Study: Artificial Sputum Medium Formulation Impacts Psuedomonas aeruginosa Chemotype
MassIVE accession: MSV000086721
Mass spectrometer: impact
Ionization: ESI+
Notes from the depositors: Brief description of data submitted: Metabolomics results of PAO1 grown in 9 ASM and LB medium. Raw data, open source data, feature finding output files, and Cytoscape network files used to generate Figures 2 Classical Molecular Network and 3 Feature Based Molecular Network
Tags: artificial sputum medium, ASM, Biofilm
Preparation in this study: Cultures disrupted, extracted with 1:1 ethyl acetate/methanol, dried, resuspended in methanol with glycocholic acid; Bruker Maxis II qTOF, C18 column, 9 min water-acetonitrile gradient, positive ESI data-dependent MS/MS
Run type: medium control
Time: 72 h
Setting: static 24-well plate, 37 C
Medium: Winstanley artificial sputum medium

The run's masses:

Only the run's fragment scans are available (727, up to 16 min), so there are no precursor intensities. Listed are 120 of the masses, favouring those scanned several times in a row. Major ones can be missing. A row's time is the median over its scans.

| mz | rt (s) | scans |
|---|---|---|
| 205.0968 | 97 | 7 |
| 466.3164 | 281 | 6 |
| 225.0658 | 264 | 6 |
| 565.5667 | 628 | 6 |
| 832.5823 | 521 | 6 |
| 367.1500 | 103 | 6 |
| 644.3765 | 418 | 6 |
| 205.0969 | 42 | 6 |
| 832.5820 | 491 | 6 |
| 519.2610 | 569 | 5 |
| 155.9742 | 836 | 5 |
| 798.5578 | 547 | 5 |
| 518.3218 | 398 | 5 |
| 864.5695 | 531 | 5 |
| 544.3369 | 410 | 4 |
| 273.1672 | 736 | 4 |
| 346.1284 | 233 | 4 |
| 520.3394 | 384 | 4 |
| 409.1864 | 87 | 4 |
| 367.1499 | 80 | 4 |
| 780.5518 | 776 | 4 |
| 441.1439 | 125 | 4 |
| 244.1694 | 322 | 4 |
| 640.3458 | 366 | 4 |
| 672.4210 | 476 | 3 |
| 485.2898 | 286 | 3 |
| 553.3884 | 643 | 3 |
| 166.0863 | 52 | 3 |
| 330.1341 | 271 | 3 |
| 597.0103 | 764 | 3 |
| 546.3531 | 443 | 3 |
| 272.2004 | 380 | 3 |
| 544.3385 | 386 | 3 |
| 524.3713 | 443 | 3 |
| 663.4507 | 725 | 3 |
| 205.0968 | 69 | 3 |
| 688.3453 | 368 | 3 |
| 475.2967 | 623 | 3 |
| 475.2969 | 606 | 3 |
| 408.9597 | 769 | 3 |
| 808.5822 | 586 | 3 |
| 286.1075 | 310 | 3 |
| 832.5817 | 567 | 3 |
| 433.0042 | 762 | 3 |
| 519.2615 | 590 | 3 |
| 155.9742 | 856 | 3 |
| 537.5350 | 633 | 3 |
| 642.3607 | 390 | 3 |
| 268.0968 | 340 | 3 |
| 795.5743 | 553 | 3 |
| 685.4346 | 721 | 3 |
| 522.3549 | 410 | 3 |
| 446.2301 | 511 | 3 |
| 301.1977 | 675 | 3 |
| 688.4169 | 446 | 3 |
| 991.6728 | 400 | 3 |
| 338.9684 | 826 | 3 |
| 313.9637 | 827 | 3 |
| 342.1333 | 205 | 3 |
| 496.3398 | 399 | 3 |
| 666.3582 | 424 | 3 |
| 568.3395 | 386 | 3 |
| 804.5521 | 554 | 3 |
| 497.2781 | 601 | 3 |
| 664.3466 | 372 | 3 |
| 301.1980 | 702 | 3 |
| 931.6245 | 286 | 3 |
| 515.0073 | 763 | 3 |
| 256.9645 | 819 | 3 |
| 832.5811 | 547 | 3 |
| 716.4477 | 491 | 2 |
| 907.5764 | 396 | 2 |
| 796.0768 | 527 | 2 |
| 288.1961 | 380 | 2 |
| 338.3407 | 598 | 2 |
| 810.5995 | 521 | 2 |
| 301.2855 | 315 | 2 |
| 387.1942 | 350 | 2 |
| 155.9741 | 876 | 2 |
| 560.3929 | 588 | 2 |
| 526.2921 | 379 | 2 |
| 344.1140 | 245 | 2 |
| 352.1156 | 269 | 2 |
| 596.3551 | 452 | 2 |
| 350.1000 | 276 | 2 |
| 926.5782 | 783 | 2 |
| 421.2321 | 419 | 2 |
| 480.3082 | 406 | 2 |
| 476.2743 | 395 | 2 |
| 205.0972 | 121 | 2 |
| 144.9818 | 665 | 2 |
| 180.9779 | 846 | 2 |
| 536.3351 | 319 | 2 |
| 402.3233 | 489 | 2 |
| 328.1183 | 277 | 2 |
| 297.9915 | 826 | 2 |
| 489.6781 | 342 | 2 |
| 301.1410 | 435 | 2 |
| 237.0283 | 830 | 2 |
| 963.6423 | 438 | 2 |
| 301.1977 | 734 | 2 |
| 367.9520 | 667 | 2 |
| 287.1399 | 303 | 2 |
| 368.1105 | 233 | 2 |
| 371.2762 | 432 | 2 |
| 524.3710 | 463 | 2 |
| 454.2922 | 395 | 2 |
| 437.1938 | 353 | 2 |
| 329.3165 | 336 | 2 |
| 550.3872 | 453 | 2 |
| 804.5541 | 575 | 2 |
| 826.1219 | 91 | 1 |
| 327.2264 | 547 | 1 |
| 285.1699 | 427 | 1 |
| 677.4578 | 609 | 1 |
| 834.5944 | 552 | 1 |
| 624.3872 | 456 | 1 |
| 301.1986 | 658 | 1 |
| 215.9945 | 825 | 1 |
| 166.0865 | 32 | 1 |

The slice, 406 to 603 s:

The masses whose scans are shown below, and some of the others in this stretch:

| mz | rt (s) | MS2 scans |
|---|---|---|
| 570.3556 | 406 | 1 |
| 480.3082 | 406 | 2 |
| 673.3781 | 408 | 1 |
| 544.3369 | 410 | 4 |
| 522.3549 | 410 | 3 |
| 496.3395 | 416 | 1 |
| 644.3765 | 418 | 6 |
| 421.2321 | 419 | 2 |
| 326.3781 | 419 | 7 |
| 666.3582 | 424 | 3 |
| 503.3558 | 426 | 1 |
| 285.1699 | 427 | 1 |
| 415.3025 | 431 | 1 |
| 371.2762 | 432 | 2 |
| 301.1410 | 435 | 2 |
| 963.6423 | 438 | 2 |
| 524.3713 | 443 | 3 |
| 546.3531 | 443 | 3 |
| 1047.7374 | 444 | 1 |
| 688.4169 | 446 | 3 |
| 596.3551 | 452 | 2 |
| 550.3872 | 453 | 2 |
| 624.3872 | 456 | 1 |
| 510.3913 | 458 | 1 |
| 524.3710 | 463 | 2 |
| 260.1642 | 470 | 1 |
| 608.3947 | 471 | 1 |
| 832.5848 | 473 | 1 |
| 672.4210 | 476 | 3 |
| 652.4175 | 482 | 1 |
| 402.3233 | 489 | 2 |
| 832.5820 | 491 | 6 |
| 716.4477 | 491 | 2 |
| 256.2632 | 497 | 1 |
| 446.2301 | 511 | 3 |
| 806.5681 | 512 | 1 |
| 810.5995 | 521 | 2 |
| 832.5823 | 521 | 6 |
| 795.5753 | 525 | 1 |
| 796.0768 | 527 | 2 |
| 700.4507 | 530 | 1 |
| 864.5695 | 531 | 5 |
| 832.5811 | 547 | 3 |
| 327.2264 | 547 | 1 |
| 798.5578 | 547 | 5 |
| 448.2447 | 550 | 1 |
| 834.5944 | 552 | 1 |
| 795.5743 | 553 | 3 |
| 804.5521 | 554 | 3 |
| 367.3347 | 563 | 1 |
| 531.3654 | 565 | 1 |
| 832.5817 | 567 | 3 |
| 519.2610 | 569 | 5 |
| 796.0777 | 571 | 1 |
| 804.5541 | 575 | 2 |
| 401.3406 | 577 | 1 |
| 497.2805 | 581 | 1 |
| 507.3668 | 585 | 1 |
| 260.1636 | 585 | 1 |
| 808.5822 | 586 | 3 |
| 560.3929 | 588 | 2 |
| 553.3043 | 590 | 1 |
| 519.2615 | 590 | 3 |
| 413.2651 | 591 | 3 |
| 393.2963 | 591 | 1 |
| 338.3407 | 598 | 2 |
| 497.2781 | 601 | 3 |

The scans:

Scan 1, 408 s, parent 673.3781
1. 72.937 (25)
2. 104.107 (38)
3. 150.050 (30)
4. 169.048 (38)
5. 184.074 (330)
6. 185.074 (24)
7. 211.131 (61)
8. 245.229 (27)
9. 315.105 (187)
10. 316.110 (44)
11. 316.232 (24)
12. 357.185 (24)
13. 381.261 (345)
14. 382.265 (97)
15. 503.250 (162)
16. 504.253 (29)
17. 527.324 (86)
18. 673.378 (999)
Unknown.

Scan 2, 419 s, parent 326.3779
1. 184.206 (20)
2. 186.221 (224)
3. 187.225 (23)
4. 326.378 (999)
Likely Didecyl-dimethylammonium, CCCCCCCCCC[N+](C)(C)CCCCCCCCCC or a close isomer (C22H48N, [M]+). Confidence 0.81. Class: Organonitrogen compounds.
Peaks:
184.206 = C12H26N+
186.221 = C12H28N+
326.378 = C22H48N+ (precursor)

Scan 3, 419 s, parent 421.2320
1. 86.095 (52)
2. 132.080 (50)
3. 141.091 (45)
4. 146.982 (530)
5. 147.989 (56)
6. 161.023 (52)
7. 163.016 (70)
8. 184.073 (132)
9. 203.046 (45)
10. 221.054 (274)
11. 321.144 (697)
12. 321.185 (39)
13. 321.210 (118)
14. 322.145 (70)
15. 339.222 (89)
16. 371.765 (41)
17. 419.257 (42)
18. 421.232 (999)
[M+Na]+ of C18H39O7P; best candidate, uncertain: Tri(butoxyethyl)phosphate, CCCCOCCOP(=O)(OCCOCCCC)OCCOCCCC. Confidence 0.58. Class: Organic phosphoric acids and derivatives.
Peaks:
141.091 = C8H13O2+
146.982 = C2H5NaO4P+
221.054 = C6H15NaO5P+
321.144 = C12H27NaO6P+
421.232 = C18H39NaO7P+ (precursor)
Possible structures for C18H39O7P [M+Na]+ (probability):
Tri(butoxyethyl)phosphate, CCCCOCCOP(=O)(OCCOCCCC)OCCOCCCC: 64%
other: 36%

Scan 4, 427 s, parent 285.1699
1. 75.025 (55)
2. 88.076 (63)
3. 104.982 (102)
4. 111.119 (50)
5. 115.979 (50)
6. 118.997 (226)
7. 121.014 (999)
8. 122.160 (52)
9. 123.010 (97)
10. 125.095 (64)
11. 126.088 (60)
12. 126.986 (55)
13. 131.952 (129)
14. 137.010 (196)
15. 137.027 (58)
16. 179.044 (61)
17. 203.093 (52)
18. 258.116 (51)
Formula candidates: C16H21N4O+ 0.08.

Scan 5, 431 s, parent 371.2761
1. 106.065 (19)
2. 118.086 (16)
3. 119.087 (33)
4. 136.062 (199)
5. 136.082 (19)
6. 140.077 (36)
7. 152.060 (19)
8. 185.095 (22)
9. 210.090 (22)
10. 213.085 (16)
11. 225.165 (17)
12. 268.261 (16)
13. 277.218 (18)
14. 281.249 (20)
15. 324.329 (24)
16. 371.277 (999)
Best ion formula, uncertain: C19H40NaO5+. Another ion of the same compound would help confirm this.

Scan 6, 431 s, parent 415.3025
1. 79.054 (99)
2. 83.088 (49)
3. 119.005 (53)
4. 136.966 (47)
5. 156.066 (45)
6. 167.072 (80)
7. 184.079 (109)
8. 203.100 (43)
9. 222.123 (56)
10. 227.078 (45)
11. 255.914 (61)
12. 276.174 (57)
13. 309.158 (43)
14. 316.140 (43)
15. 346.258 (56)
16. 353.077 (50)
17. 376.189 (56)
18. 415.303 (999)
Best ion formula, uncertain: C21H44NaO6+. Another ion of the same compound would help confirm this.

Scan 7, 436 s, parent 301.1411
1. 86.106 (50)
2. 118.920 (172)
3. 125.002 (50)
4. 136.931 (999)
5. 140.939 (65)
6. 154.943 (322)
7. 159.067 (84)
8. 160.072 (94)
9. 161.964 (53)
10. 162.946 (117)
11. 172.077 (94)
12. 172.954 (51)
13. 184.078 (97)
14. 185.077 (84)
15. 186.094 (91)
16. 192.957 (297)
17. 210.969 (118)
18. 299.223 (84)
Ion formula C16H22NaO4+; adduct and structure open. Another ion of the same compound would help confirm this. Much of the strong signal is not assigned to this ion.

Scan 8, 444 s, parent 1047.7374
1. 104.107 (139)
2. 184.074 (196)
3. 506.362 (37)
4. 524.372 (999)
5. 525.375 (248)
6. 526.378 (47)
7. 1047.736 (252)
Ion formula C52H109N2O14P2+; adduct and structure open. Much of the strong signal is not assigned to this ion.

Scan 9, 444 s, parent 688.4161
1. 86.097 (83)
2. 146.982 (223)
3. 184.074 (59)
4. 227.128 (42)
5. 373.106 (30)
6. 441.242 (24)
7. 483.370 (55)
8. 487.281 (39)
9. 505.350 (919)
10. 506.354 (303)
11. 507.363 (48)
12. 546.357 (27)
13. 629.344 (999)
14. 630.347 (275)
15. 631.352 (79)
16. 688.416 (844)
A weak lead: PC 25:1;O2, C33H64NO10P, [M+Na]+. Confidence 0.65.
Peaks:
86.097 = C5H12N+
146.982 = C2H5NaO4P+
227.128 = C12H19O4+
507.363 = C28H52NaO6+
629.344 = C30H55NaO10P+
688.416 = C33H64NNaO10P+ (precursor)

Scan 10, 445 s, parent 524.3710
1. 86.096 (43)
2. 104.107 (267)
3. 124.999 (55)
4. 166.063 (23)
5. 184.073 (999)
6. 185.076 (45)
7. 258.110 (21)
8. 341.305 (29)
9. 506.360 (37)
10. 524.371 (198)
LPC 18:0, C26H54NO7P, [M+H]+; lysophosphatidylcholine by its class-specific fragments. The spectrum gives chain length, not branching or attachment site.
Peaks:
86.096 = C5H12N+
104.107 = C5H14NO+
124.999 = C2H6O4P+
184.073 = C5H15NO4P+
524.371 = C26H55NO7P+ (precursor)

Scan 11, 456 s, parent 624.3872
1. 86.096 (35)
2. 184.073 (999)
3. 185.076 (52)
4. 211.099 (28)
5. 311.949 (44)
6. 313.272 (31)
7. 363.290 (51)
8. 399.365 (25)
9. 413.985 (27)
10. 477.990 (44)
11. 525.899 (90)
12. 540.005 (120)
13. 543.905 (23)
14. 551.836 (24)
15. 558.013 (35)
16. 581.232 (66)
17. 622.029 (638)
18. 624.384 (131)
A weak lead: PC 22:1;O2, C30H58NO10P, [M+H]+. Confidence 0.68.
Peaks:
184.073 = C5H15NO4P+
363.290 = C23H39O3+
624.384 = C30H59NO10P+ (precursor)

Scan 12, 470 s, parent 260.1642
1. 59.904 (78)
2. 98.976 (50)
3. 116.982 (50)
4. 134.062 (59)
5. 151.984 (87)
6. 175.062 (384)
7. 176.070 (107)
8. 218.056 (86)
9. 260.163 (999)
[M+H]+ of C16H21NO2, probably 2-heptyl-3-hydroxy-4(1H)-Quinolone, CCCCCCCc1nc2ccccc2c(O)c1O. Confidence 0.78. Class: Quinolines and derivatives. A better scan would help confirm this.
Peaks:
175.062 = C10H9NO2+•
176.070 = C10H10NO2+ (*Cc1nc2ccccc2c(O)c1O)
260.163 = C16H22NO2+ (precursor)
Possible structures for C16H21NO2 [M+H]+ (probability):
2-heptyl-3-hydroxy-4(1H)-Quinolone, CCCCCCCc1nc2ccccc2c(O)c1O: 78%
other: 22%

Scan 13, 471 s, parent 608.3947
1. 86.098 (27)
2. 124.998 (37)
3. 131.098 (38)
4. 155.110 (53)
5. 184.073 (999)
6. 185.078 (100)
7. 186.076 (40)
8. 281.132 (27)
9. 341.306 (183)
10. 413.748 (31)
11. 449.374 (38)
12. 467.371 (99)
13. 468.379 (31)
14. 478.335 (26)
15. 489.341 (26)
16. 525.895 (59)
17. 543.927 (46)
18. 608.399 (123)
Best ion formula, uncertain: C30H59NO9P+. A better scan would help confirm this. Confidence 0.80.
Peaks:
184.073 = C5H15NO4P+
467.371 = C28H51O5+

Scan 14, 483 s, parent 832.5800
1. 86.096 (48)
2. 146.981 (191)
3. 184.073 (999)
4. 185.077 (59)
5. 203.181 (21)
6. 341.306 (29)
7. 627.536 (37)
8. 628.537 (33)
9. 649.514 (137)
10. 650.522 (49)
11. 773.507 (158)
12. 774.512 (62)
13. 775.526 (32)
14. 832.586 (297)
Best ion formula, uncertain: C46H84NNaO8P+. Confidence 0.61. Class: Glycerophospholipids.
Peaks:
86.096 = C5H12N+
146.981 = C2H5NaO4P+
650.522 = C37H74NNaO4P+
773.507 = C43H75NaO8P+
832.586 = C46H84NNaO8P+ (precursor)

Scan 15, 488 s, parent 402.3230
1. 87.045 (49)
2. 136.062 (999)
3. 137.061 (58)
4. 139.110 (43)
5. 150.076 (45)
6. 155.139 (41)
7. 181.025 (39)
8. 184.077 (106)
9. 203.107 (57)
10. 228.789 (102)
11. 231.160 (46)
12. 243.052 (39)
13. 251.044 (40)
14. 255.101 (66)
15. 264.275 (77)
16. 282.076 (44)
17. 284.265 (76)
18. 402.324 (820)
C23H40N5O+; most likely C23H39N5O as [M+H]+. No structure assigned. A better scan would help confirm this. Confidence 0.78.
Peaks:
136.062 = C5H6N5+
150.076 = C6H8N5+
231.160 = C13H19N4+
402.324 = C23H40N5O+ (precursor)
Possible structures for C23H39N5O [M+H]+ (probability):
CCCCCCCCCCCCCCCCCC(=O)Nc1ncnc2nc[nH]c12 (in silico): 15%
other: 85%

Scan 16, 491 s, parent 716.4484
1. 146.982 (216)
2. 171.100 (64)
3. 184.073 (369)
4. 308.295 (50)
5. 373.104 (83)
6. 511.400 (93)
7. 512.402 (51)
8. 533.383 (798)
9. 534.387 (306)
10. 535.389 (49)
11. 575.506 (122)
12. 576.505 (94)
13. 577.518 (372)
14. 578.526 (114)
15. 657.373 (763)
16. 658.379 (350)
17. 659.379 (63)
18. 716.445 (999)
Best ion formula, uncertain: C35H68NNaO10P+. Confidence 0.55.
Peaks:
146.982 = C2H5NaO4P+
171.100 = C9H15O3+
308.295 = C20H38NO+
511.400 = C30H55O6+
533.383 = C32H53O6+
657.373 = C32H59NaO10P+
716.445 = C35H68NNaO10P+ (precursor)

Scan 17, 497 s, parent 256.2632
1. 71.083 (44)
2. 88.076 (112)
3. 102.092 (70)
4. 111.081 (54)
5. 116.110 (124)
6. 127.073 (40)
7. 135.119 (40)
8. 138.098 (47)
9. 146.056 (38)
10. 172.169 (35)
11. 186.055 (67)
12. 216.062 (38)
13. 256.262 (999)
C16H34NO+; most likely C16H33NO as [M+H]+. No structure assigned.

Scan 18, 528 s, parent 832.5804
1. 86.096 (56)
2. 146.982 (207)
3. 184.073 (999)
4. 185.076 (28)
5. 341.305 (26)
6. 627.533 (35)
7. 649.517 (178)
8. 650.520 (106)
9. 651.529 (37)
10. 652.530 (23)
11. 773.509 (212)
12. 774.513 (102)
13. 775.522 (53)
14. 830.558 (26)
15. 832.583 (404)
Best ion formula, uncertain: C46H84NNaO8P+. Confidence 0.61.
Peaks:
86.096 = C5H12N+
146.982 = C2H5NaO4P+
650.520 = C37H74NNaO4P+
773.509 = C43H75NaO8P+
775.522 = C43H77NaO8P+
832.583 = C46H84NNaO8P+ (precursor)

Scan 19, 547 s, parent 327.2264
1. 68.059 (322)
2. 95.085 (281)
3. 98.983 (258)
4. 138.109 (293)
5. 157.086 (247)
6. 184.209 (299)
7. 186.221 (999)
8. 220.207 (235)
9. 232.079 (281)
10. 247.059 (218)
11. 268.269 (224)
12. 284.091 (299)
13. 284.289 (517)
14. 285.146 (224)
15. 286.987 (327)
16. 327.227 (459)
No confident match or formula.

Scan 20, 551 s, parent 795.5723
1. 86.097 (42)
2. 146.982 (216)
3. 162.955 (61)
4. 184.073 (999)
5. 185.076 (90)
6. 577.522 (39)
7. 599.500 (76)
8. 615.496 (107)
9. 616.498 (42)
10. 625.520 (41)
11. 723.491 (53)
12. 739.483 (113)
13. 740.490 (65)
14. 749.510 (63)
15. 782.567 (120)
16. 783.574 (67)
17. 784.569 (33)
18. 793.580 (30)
Best ion formula, uncertain: C45H81NO8P+.

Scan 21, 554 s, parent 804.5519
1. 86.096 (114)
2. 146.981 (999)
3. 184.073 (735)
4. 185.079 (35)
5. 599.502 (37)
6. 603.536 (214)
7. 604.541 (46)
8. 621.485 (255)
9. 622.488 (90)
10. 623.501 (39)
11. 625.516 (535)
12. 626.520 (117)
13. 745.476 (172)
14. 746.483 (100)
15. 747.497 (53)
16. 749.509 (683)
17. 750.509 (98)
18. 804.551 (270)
Ion formula C46H79NO8P+; adduct and structure open. Confidence 0.91. Class: Glycerophospholipids. A better scan would help confirm this.
Peaks:
86.096 = C5H12N+
184.073 = C5H15NO4P+
745.476 = C43H70O8P+
746.483 = C43H71O8P+•
747.497 = C43H72O8P+
749.509 = C43H74O8P+
750.509 = C42H73NO8P+
804.551 = C46H79NO8P+ (precursor)

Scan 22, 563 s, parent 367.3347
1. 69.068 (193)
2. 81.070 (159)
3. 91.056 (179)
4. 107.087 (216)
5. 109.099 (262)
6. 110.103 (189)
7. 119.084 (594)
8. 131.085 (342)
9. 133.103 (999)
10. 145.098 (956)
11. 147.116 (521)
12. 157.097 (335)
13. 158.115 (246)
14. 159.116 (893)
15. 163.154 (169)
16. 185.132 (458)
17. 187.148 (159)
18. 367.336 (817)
Best ion formula, uncertain: C27H43+. Much of the strong signal is not assigned to this ion.

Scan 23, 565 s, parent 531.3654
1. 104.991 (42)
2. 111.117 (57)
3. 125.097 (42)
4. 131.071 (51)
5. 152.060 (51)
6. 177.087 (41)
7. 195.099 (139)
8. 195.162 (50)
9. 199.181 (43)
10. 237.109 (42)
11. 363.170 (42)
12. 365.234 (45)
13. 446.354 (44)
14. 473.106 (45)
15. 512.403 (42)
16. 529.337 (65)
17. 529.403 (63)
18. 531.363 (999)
Best ion formula, uncertain: C30H52NaO6+.

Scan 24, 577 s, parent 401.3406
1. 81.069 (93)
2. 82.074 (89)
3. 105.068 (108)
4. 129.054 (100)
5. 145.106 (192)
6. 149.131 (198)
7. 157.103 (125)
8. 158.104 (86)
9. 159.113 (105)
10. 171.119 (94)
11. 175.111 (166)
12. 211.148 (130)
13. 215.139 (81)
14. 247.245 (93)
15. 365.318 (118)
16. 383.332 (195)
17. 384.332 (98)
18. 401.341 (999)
Mass differences fit 2 H2O to 365.318.

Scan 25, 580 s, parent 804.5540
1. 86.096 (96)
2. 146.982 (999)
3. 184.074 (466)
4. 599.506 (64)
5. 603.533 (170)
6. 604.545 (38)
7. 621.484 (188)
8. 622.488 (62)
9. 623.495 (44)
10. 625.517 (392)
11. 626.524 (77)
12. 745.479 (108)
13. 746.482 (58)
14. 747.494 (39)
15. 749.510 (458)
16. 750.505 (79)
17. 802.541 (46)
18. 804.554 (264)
Best ion formula, uncertain: C46H79NO8P+. Confidence 0.90. Class: Glycerophospholipids. A better scan would help confirm this.
Peaks:
86.096 = C5H12N+
184.074 = C5H15NO4P+
603.533 = C39H71O4+
626.524 = C37H73NO4P+
745.479 = C43H70O8P+
749.510 = C43H74O8P+
750.505 = C42H73NO8P+
804.554 = C46H79NO8P+ (precursor)

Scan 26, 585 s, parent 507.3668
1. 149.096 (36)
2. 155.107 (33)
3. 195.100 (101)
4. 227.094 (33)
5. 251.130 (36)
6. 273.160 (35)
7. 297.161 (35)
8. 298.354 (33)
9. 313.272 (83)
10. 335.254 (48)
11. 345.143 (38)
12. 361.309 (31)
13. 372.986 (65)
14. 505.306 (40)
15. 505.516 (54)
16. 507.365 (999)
Ion formula C28H52NaO6+; adduct and structure open. A better scan would help confirm this.

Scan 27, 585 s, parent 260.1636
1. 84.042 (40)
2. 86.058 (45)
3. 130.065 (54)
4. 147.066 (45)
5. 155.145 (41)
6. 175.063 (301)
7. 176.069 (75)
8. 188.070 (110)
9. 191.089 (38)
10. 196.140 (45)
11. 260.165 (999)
[M+H]+ of C16H21NO2; best candidate, uncertain: 2-heptyl-3-hydroxy-4(1H)-Quinolone, CCCCCCCc1nc2ccccc2c(O)c1O. Confidence 0.60. Class: Quinolines and derivatives.
Peaks:
130.065 = C9H8N+
175.063 = C10H9NO2+•
176.069 = C10H10NO2+
188.070 = C11H10NO2+
260.165 = C16H22NO2+ (precursor)
Possible structures for C16H21NO2 [M+H]+ (probability):
2-heptyl-3-hydroxy-4(1H)-Quinolone, CCCCCCCc1nc2ccccc2c(O)c1O: 60%
2-heptan-2-yl-3-hydroxy-1H-quinolin-4-one, CCCCCC(C)c1[nH]c2ccccc2c(=O)c1O: 5%
other: 35%

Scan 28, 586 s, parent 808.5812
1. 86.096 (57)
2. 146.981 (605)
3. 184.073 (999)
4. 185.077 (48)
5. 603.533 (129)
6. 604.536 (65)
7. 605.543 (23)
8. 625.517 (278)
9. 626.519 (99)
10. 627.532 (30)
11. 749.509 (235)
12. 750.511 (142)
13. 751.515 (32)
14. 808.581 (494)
Likely the lipid PC 38:5 (C46H82NO8P, [M+H]+). A better scan would help confirm this. Confidence 0.83.
Peaks:
86.096 = C5H12N+
184.073 = C5H15NO4P+
603.533 = C39H71O4+
749.509 = C43H74O8P+

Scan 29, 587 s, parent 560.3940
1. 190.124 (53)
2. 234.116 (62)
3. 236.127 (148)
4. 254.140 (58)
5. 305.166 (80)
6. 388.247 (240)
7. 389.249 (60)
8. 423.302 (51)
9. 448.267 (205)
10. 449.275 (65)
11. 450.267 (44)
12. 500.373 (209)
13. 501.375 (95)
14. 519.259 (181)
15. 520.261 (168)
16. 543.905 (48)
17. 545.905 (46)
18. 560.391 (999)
Best ion formula, uncertain: C31H55NNaO6+. A better scan would help confirm this.

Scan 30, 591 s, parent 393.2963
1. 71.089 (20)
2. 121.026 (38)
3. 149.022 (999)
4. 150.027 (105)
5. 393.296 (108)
Ion formula C22H42NaO4+; adduct and structure open. A better scan would help confirm this.

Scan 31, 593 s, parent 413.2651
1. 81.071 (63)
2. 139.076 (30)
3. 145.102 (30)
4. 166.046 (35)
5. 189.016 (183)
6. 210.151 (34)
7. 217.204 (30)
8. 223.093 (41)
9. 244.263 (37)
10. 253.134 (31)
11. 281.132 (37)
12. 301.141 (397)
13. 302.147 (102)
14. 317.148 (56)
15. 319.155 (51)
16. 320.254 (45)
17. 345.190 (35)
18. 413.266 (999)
[M+Na]+ of C24H38O4; a weak lead is Diisooctyl phthalate, CC(C)CCCCCOC(=O)c1ccccc1C(=O)OCCCCCC(C)C or something close to it. Confidence 0.58.
Peaks:
189.016 = C8H6NaO4+
223.093 = C10H16NaO4+
301.141 = C16H22NaO4+
413.266 = C24H38NaO4+ (precursor)

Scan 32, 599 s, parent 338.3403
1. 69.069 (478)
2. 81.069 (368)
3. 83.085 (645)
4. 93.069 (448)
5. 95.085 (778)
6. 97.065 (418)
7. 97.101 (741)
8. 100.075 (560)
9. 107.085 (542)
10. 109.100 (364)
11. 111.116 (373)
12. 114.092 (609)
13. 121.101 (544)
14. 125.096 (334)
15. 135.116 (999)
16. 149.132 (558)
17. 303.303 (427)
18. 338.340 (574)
C22H44NO+; most likely C22H43NO as [M+H]+. No structure assigned. Confidence 0.97. Class: Fatty Acyls.
Peaks:
69.069 = C5H9+
81.069 = C6H9+
83.085 = C6H11+
93.069 = C7H9+
95.085 = C7H11+
97.065 = C6H9O+
97.101 = C7H13+
100.075 = C5H10NO+
107.085 = C8H11+
109.100 = C8H13+
111.116 = C8H15+
114.092 = C6H12NO+
121.101 = C9H13+
125.096 = C8H13O+
135.116 = C10H15+
149.132 = C11H17+
303.303 = C22H39+
338.340 = C22H44NO+ (precursor)

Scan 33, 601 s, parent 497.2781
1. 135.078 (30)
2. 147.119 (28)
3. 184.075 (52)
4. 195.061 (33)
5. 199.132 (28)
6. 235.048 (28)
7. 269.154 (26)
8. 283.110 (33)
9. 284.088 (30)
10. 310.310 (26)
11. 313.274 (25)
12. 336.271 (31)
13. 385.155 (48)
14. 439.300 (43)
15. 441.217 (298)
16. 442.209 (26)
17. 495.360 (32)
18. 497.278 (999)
[M+H]+ of C24H40N4O5S; best candidate, uncertain: Cc1c(C)c(S(=O)(=O)NC(N)=NCCCC(N)C(=O)OC(C)(C)C)c(C)c2c1OC(C)(C)CC2. A better scan would help confirm this. Confidence 0.51.
Peaks:
135.078 = C7H9N3+•
147.119 = C8H19S+
199.132 = C11H19O3+
235.048 = C6H11N4O4S+
269.154 = C18H21O2+
283.110 = C13H19N2O3S+
313.274 = C19H37O3+
336.271 = C21H38NS+
385.155 = C16H25N4O5S+
441.217 = C20H33N4O5S+
497.278 = C24H41N4O5S+ (precursor)
Possible structures for C24H40N4O5S [M+H]+ (probability):
Cc1c(C)c(S(=O)(=O)NC(N)=NCCCC(N)C(=O)OC(C)(C)C)c(C)c2c1OC(C)(C)CC2: 51%
Cc1c(C)c(S(=O)(=O)NC(N)=NCCCCNC(=O)OC(C)(C)C)c(C)c2c1OC(C)(C)CC2: 4%
other: 45%

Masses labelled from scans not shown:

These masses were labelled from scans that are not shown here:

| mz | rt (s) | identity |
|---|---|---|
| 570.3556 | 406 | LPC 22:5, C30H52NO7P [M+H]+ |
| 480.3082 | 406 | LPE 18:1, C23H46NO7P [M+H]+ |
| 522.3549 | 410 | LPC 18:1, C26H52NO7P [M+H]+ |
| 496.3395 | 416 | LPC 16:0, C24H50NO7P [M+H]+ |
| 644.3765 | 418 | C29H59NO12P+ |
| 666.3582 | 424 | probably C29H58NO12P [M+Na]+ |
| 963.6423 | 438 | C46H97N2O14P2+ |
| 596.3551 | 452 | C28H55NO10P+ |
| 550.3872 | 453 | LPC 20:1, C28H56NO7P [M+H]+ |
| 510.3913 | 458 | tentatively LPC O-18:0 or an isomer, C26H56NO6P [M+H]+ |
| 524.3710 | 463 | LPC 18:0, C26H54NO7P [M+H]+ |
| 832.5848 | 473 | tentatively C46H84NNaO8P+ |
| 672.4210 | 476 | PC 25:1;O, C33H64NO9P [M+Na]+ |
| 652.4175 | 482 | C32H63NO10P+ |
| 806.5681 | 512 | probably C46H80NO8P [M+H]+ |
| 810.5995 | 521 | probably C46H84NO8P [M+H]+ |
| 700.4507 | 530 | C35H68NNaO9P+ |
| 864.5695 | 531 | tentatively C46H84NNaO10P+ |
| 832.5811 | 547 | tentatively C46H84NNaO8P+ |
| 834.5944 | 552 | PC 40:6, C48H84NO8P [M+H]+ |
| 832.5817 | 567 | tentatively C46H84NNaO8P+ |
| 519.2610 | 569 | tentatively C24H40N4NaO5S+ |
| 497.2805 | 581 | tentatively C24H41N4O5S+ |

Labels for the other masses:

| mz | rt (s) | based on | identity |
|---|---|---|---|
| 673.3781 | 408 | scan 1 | not assigned |
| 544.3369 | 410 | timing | probably [M+Na]+ of the molecule that gives 522.3549 (LPC 18:1) |
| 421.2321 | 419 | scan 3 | tentatively Tri(butoxyethyl)phosphate, C18H39O7P [M+Na]+, usually a lab contaminant |
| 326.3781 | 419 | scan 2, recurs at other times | likely Didecyl-dimethylammonium or an isomer, C22H48N [M]+, usually a lab contaminant (perhaps background, or a peak's tail) |
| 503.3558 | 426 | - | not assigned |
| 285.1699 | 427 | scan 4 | not assigned |
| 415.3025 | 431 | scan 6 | tentatively C21H44NaO6+ |
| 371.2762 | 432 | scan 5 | tentatively C19H40NaO5+ |
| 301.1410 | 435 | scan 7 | probably C16H22NaO4+ (the spectrum may be mixed) |
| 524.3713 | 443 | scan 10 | LPC 18:0, C26H54NO7P [M+H]+ |
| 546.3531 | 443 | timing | probably [M+Na]+ of the molecule that gives 524.3713 (LPC 18:0) |
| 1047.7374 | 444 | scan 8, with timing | probably [2M+H]+ of the molecule that gives 524.3713 (LPC 18:0) |
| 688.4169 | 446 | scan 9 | tentatively PC 25:1;O2, C33H64NO10P [M+Na]+ |
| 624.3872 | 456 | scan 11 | tentatively PC 22:1;O2, C30H58NO10P [M+H]+ |
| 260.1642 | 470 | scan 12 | likely 2-heptyl-3-hydroxy-4(1H)-Quinolone, C16H21NO2 [M+H]+ |
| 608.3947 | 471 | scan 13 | tentatively C30H59NO9P+ |
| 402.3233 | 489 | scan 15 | probably C23H39N5O [M+H]+ |
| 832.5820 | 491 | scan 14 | tentatively C46H84NNaO8P+ |
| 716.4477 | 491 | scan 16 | tentatively C35H68NNaO10P+ |
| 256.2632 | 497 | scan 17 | probably C16H33NO [M+H]+ |
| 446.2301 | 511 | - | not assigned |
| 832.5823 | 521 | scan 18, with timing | probably [M+Na]+ of the molecule that gives 810.5995 (C46H84NO8P) |
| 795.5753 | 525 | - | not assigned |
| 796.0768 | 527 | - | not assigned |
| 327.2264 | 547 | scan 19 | not assigned |
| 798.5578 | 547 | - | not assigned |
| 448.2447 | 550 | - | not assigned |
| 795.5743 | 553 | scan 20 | perhaps an isotope peak of C45H81NO8P+ |
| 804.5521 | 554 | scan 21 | probably C46H79NO8P+ |
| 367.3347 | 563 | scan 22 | tentatively C27H43+ (the spectrum may be mixed) |
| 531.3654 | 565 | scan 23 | tentatively C30H52NaO6+ |
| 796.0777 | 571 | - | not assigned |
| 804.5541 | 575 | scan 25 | tentatively C46H79NO8P+ |
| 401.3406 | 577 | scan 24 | not assigned |
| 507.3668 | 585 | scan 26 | probably C28H52NaO6+ |
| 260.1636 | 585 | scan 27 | tentatively 2-heptyl-3-hydroxy-4(1H)-Quinolone, C16H21NO2 [M+H]+ |
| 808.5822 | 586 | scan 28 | likely PC 38:5, C46H82NO8P [M+H]+ |
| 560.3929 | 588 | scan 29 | tentatively C31H55NNaO6+ |
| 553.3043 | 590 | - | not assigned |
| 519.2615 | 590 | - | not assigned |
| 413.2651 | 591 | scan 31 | tentatively Diisooctyl phthalate or an isomer, C24H38O4 [M+Na]+, usually a lab contaminant |
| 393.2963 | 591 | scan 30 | probably C22H42NaO4+ |
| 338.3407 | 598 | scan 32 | probably C22H43NO [M+H]+ |
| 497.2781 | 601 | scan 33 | tentatively Cc1c(C)c(S(=O)(=O)NC(N)=NCCCC(N)C(=O)OC(C)(C)C)c(C)c2c1OC(C)(C)CC2, C24H40N4O5S [M+H]+ |

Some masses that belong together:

- At 410 s, 2 masses probably come from one molecule, LPC 18:1 (C26H52NO7P): 522.3549 [M+H]+ and 544.3369 [M+Na]+.
- At 443 s, 3 masses probably come from one molecule, LPC 18:0 (C26H54NO7P): 524.3713 [M+H]+, 546.3531 [M+Na]+ and 1047.7374 [2M+H]+.
- At 521 s, 2 masses probably come from one molecule, C46H84NO8P: 810.5995 [M+H]+ and 832.5823 [M+Na]+.